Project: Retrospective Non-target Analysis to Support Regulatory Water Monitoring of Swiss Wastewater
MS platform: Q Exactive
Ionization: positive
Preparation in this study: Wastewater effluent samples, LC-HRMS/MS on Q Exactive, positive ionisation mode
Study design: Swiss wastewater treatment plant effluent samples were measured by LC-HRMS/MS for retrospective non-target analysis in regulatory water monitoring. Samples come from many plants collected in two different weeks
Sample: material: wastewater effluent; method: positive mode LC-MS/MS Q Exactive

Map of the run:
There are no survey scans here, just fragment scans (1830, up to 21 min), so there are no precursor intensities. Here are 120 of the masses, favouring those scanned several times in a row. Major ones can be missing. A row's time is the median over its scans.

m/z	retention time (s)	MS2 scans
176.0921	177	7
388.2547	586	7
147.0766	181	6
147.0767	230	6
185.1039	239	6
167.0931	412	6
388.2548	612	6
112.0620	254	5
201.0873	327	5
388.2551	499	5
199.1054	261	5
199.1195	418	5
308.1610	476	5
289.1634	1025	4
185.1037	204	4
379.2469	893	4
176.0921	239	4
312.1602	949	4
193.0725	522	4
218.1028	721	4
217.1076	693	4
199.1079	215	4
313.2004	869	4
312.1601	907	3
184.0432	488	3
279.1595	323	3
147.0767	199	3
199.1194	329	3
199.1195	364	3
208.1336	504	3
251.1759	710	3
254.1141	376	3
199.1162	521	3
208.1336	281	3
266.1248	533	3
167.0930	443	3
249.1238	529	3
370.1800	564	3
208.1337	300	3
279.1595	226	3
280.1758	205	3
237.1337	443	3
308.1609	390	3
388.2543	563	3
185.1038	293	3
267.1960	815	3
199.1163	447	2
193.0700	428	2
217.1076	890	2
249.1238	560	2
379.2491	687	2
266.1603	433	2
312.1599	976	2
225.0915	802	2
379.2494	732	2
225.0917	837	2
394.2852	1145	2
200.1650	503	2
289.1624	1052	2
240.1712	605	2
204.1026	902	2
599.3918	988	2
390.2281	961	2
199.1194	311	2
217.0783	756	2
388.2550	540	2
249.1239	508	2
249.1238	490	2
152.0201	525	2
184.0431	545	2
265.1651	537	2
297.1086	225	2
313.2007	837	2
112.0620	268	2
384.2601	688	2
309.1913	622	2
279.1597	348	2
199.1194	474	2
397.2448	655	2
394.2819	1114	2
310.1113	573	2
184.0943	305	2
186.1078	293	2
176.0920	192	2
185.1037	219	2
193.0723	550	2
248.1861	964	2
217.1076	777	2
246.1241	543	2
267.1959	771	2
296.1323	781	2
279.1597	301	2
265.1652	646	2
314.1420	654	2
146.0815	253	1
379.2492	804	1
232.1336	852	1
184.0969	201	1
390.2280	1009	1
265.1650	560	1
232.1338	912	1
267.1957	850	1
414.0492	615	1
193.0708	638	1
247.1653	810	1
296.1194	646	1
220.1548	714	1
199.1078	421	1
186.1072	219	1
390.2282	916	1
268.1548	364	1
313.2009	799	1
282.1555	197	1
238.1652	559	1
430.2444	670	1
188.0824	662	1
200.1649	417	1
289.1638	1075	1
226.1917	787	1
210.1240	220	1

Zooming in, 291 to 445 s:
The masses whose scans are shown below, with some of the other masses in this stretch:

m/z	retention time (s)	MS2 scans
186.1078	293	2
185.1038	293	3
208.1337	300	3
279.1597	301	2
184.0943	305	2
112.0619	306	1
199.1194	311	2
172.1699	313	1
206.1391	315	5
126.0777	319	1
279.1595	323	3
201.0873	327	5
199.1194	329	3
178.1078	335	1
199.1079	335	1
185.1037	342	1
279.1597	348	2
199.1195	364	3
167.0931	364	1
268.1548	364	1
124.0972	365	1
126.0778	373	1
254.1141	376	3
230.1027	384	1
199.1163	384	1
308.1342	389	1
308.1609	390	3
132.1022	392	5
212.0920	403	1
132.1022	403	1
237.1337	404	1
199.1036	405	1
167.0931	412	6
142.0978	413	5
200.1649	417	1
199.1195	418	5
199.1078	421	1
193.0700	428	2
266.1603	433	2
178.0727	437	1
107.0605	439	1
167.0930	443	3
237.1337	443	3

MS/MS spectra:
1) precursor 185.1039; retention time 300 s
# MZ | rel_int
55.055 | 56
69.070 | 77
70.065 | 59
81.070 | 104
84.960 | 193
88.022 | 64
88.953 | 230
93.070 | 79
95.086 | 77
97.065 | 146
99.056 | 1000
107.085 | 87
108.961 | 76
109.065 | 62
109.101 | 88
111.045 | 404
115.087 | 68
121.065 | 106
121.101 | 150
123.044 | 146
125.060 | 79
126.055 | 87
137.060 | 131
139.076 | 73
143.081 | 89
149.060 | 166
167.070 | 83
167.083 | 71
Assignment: The ion is C7H13N4O2+. (p = 0.91).
Assigned peaks: 55.055 C4H7+; 69.070 C5H9+; 70.065 C4H8N+; 99.056 C4H7N2O+ (C3H6N2O lost); 115.087 C5H11N2O+ (C2H2N2O lost); 121.065 C6H7N3+•; 126.055 C6H8NO2+ (CH5N3 lost); 143.081 C6H11N2O2+ (CH2N2 lost)

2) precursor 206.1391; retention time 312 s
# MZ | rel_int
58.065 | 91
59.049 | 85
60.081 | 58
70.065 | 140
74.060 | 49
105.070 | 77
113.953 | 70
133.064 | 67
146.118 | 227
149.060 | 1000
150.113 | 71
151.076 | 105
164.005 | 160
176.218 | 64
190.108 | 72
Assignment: Best ion formula, uncertain: C9H20NO4+. Much of the strong signal is not assigned to this ion.

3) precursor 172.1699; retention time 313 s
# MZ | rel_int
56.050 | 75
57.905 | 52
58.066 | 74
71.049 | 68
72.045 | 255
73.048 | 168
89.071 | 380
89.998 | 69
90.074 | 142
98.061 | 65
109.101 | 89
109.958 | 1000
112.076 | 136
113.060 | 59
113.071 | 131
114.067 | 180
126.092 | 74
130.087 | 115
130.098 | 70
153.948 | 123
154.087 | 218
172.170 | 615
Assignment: Best ion formula, uncertain: C10H22NO+.

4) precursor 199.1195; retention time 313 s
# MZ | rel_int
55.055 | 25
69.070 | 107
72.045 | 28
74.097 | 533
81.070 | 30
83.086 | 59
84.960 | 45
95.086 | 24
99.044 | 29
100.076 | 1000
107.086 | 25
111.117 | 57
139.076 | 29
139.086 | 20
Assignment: Ion C8H15N4O2+, likely [M+H]+ of C8H14N4O2; structure open. (p = 0.87).
Assigned peaks: 69.070 C5H9+; 74.097 C4H12N+; 83.086 C6H11+; 100.076 C5H10NO+ (C3H5N3O lost)

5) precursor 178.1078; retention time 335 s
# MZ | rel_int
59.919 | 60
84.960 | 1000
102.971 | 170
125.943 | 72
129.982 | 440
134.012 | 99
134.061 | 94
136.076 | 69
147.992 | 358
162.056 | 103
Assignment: Best ion formula, uncertain: C7H16NO4+. Much of the strong signal is not assigned to this ion.

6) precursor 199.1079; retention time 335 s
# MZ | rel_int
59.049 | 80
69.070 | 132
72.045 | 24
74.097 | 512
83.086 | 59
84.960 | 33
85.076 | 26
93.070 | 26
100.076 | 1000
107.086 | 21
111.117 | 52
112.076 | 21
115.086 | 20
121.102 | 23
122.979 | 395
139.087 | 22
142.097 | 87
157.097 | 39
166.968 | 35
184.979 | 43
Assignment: Best ion formula, uncertain: C9H15N2O3+. The call may need more than this one scan. (p = 0.76).
Assigned peaks: 59.049 C3H7O+; 69.070 C5H9+; 74.097 C4H12N+; 83.086 C6H11+; 100.076 C5H10NO+ (C4H5NO2 lost); 111.117 C8H15+ (CN2O3 lost)

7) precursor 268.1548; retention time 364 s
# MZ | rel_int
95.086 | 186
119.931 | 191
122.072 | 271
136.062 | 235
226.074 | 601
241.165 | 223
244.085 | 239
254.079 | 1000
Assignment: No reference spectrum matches. No confident formula. Low-mass fragments fit 136.062 C5H6N5+, 122.072 C6H8N3+, 95.086 C7H11+. Possible markers: 136.062 (protonated adenine).

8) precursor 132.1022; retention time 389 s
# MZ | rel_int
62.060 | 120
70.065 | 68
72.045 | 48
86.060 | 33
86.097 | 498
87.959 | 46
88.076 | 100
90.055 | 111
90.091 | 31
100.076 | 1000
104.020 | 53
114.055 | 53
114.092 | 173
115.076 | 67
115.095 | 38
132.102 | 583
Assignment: Ion C6H14NO2+, likely [M+H]+ of C6H13NO2; structure open. (p = 0.99).
Assigned peaks: 62.060 C2H8NO+ (C4H6O lost); 70.065 C4H8N+ (C2H6O2 lost); 72.045 C3H6NO+ (C3H8O lost); 86.097 C5H12N+ (CH2O2 lost); 88.076 C4H10NO+ (C2H4O lost); 90.055 C3H8NO2+ (C3H6 lost); 100.076 C5H10NO+ (CH4O lost); 114.092 C6H12NO+ (H2O lost); 115.076 C6H11O2+ (NH3 lost); 132.102 C6H14NO2+ (precursor)
Possible structures for C6H13NO2 [M+H]+ (probability): Leucine, CC(C)CC(N)C(=O)O 0.13; NAE 4:0, CCCC(=O)NCCO 0.05; N-(2-hydroxyethyl)-2-methylpropanamide, CC(C)C(=O)NCCO 0.03; none of these 0.79

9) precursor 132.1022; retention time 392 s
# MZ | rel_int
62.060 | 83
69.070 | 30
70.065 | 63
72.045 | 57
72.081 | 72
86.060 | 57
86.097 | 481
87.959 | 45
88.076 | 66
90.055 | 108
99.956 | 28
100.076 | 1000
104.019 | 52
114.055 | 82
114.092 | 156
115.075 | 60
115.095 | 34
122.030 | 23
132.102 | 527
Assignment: Ion C6H14NO2+, likely [M+H]+ of C6H13NO2; structure open. (p = 0.99).
Assigned peaks: 62.060 C2H8NO+ (C4H6O lost); 70.065 C4H8N+ (C2H6O2 lost); 72.045 C3H6NO+ (C3H8O lost); 72.081 C4H10N+ (C2H4O2 lost); 86.060 C4H8NO+ (C2H6O lost); 86.097 C5H12N+ (CH2O2 lost); 88.076 C4H10NO+ (C2H4O lost); 90.055 C3H8NO2+ (C3H6 lost); 100.076 C5H10NO+ (CH4O lost); 114.092 C6H12NO+ (H2O lost); 115.075 C6H11O2+ (NH3 lost); 132.102 C6H14NO2+ (precursor)
Possible structures for C6H13NO2 [M+H]+ (probability): Leucine, CC(C)CC(N)C(=O)O 0.13; NAE 4:0, CCCC(=O)NCCO 0.05; N-(2-hydroxyethyl)-2-methylpropanamide, CC(C)C(=O)NCCO 0.03; none of these 0.79

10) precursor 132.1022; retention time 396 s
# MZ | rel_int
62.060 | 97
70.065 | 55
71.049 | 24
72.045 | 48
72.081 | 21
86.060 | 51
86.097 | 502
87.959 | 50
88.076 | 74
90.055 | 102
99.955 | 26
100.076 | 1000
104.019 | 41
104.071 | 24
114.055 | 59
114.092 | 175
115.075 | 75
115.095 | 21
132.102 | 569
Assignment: Ion C6H14NO2+, likely [M+H]+ of C6H13NO2; structure open. (p = 0.99).
Assigned peaks: 62.060 C2H8NO+ (C4H6O lost); 70.065 C4H8N+ (C2H6O2 lost); 72.045 C3H6NO+ (C3H8O lost); 86.060 C4H8NO+ (C2H6O lost); 86.097 C5H12N+ (CH2O2 lost); 88.076 C4H10NO+ (C2H4O lost); 90.055 C3H8NO2+ (C3H6 lost); 100.076 C5H10NO+ (CH4O lost); 114.092 C6H12NO+ (H2O lost); 115.075 C6H11O2+ (NH3 lost); 132.102 C6H14NO2+ (precursor)
Possible structures for C6H13NO2 [M+H]+ (probability): Leucine, CC(C)CC(N)C(=O)O 0.13; NAE 4:0, CCCC(=O)NCCO 0.05; N-(2-hydroxyethyl)-2-methylpropanamide, CC(C)C(=O)NCCO 0.03; none of these 0.79

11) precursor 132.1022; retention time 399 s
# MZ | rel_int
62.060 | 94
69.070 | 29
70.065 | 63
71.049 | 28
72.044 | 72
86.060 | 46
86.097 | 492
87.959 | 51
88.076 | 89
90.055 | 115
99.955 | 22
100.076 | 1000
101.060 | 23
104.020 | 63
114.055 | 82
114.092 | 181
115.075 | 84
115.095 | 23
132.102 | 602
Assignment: Ion C6H14NO2+, likely [M+H]+ of C6H13NO2; structure open. (p = 0.99).
Assigned peaks: 62.060 C2H8NO+ (C4H6O lost); 70.065 C4H8N+ (C2H6O2 lost); 72.044 C3H6NO+ (C3H8O lost); 86.060 C4H8NO+ (C2H6O lost); 86.097 C5H12N+ (CH2O2 lost); 88.076 C4H10NO+ (C2H4O lost); 90.055 C3H8NO2+ (C3H6 lost); 100.076 C5H10NO+ (CH4O lost); 114.092 C6H12NO+ (H2O lost); 115.075 C6H11O2+ (NH3 lost); 132.102 C6H14NO2+ (precursor)
Possible structures for C6H13NO2 [M+H]+ (probability): Leucine, CC(C)CC(N)C(=O)O 0.13; NAE 4:0, CCCC(=O)NCCO 0.05; N-(2-hydroxyethyl)-2-methylpropanamide, CC(C)C(=O)NCCO 0.03; none of these 0.79

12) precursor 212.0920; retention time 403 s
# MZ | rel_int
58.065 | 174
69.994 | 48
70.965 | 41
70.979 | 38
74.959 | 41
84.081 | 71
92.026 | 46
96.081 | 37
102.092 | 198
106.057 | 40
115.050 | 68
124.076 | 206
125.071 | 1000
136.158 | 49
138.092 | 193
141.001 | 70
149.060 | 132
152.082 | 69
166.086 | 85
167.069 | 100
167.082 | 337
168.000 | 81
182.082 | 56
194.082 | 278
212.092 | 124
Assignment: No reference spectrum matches. No confident formula. Losses from the precursor: H2O to 194.082, C2H2O3 to 138.092. Low-mass fragments fit 167.082 C8H11N2O2+, 138.092 C8H12NO+, 124.076 C7H10NO+, 102.092 C5H12NO+, 84.081 C5H10N+, 58.065 C3H8N+.

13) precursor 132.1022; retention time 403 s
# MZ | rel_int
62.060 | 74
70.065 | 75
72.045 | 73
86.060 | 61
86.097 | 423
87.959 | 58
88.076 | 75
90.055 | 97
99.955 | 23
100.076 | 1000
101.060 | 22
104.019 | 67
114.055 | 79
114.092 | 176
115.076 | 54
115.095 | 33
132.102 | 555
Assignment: Ion C6H14NO2+, likely [M+H]+ of C6H13NO2; structure open. (p = 0.99).
Assigned peaks: 62.060 C2H8NO+ (C4H6O lost); 70.065 C4H8N+ (C2H6O2 lost); 72.045 C3H6NO+ (C3H8O lost); 86.060 C4H8NO+ (C2H6O lost); 86.097 C5H12N+ (CH2O2 lost); 88.076 C4H10NO+ (C2H4O lost); 90.055 C3H8NO2+ (C3H6 lost); 100.076 C5H10NO+ (CH4O lost); 114.092 C6H12NO+ (H2O lost); 115.076 C6H11O2+ (NH3 lost); 132.102 C6H14NO2+ (precursor)
Possible structures for C6H13NO2 [M+H]+ (probability): Leucine, CC(C)CC(N)C(=O)O 0.13; NAE 4:0, CCCC(=O)NCCO 0.05; N-(2-hydroxyethyl)-2-methylpropanamide, CC(C)C(=O)NCCO 0.03; none of these 0.79

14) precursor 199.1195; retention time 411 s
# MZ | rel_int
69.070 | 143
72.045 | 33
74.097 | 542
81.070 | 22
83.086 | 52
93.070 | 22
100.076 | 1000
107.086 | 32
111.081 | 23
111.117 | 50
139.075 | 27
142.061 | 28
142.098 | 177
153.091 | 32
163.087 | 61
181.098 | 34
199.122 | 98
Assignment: Ion C8H15N4O2+, likely [M+H]+ of C8H14N4O2; structure open. (p = 0.93).
Assigned peaks: 69.070 C5H9+; 74.097 C4H12N+; 83.086 C6H11+; 100.076 C5H10NO+ (C3H5N3O lost); 142.098 C6H12N3O+ (C2H3NO lost)

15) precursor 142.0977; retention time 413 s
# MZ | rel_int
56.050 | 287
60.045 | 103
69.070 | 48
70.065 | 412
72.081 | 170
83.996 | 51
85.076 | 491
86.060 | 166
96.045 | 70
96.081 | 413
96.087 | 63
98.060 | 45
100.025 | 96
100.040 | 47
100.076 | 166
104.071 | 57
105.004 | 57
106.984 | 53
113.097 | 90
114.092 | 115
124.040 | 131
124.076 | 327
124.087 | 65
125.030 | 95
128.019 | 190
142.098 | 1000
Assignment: The ion is C6H12N3O+. May be an in-source fragment. (p = 0.98).
Assigned peaks: 56.050 C3H6N+ (C3H6N2O lost); 60.045 C2H6NO+ (C4H6N2 lost); 69.070 C5H9+ (CH3N3O lost); 70.065 C4H8N+ (C2H4N2O lost); 72.081 C4H10N+ (C2H2N2O lost); 85.076 C4H9N2+ (C2H3NO lost); 86.060 C4H8NO+ (C2H4N2 lost); 96.045 C5H6NO+ (CH6N2 lost); 98.060 C5H8NO+ (CH4N2 lost); 100.076 C5H10NO+ (CH2N2 lost); 124.087 C6H10N3+ (H2O lost); 142.098 C6H12N3O+ (precursor)

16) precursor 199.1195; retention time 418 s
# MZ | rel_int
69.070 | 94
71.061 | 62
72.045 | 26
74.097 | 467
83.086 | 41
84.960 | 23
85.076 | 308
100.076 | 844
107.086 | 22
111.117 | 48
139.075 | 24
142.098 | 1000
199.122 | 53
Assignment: Ion C8H15N4O2+, likely [M+H]+ of C8H14N4O2; structure open. (p = 0.91).
Assigned peaks: 69.070 C5H9+; 71.061 C3H7N2+; 74.097 C4H12N+; 83.086 C6H11+; 85.076 C4H9N2+; 100.076 C5H10NO+ (C3H5N3O lost); 142.098 C6H12N3O+ (C2H3NO lost); 199.122 C8H15N4O2+ (precursor)

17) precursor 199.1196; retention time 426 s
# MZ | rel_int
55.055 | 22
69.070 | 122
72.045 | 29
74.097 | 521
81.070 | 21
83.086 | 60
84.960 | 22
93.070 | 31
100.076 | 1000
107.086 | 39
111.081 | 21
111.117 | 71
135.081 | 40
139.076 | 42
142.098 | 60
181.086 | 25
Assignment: Ion C8H15N4O2+, likely [M+H]+ of C8H14N4O2; structure open. (p = 0.93).
Assigned peaks: 69.070 C5H9+; 74.097 C4H12N+; 83.086 C6H11+; 100.076 C5H10NO+ (C3H5N3O lost); 142.098 C6H12N3O+ (C2H3NO lost)

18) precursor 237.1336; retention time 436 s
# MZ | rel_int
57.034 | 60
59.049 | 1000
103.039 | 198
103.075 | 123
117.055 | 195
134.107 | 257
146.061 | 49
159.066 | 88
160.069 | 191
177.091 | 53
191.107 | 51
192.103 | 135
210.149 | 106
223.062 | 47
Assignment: Ion C10H21O6+, likely [M+H]+ of C10H20O6; structure open. (p = 0.96). Class: Carboxylic acids and derivatives.
Assigned peaks: 57.034 C3H5O+; 59.049 C3H7O+; 103.039 C4H7O3+; 103.075 C5H11O2+; 117.055 C5H9O3+; 159.066 C7H11O4+
Possible structures for C10H20O6 [M+H]+ (probability): 2-methoxyethyl 2-[2-(2-methoxyethoxy)ethoxy]acetate, COCCOCCOCC(=O)OCCOC 0.11; methyl 2-[2-[2-(2-methoxyethoxy)ethoxy]ethoxy]acetate, COCCOCCOCCOCC(=O)OC 0.07; none of these 0.82

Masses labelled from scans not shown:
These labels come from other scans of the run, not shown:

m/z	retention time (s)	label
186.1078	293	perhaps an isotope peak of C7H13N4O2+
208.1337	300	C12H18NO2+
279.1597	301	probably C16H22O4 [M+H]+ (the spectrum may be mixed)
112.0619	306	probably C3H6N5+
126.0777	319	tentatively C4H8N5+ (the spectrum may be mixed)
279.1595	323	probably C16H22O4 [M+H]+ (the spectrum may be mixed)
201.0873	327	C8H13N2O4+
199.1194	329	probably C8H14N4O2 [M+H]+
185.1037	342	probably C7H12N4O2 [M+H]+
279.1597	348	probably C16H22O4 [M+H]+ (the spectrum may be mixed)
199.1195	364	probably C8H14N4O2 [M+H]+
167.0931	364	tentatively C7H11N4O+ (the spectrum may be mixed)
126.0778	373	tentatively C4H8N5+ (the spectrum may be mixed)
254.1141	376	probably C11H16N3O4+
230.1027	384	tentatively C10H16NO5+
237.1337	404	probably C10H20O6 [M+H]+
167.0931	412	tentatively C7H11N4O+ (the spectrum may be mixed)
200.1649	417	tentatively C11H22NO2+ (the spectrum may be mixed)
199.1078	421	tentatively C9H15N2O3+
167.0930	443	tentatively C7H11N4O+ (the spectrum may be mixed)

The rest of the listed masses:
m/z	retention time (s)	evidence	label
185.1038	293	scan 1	C7H13N4O2+
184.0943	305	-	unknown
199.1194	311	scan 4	probably C8H14N4O2 [M+H]+
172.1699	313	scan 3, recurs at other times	tentatively C10H22NO+ (perhaps background, or a peak's tail)
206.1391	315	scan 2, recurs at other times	tentatively C9H20NO4+ (the spectrum may be mixed) (perhaps background, or a peak's tail)
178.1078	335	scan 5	tentatively C7H16NO4+ (the spectrum may be mixed)
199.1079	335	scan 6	tentatively C9H15N2O3+
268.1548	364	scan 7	unknown
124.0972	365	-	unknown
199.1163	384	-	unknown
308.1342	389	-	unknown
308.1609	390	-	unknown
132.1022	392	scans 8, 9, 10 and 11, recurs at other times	probably C6H13NO2 [M+H]+ (perhaps background, or a peak's tail)
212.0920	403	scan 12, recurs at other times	unknown (perhaps background, or a peak's tail)
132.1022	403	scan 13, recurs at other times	probably C6H13NO2 [M+H]+ (perhaps background, or a peak's tail)
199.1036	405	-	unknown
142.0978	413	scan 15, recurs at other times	C6H12N3O+ (perhaps background, or a peak's tail)
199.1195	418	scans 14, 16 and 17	probably C8H14N4O2 [M+H]+
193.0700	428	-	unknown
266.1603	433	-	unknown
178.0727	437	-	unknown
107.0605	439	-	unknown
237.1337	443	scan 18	probably C10H20O6 [M+H]+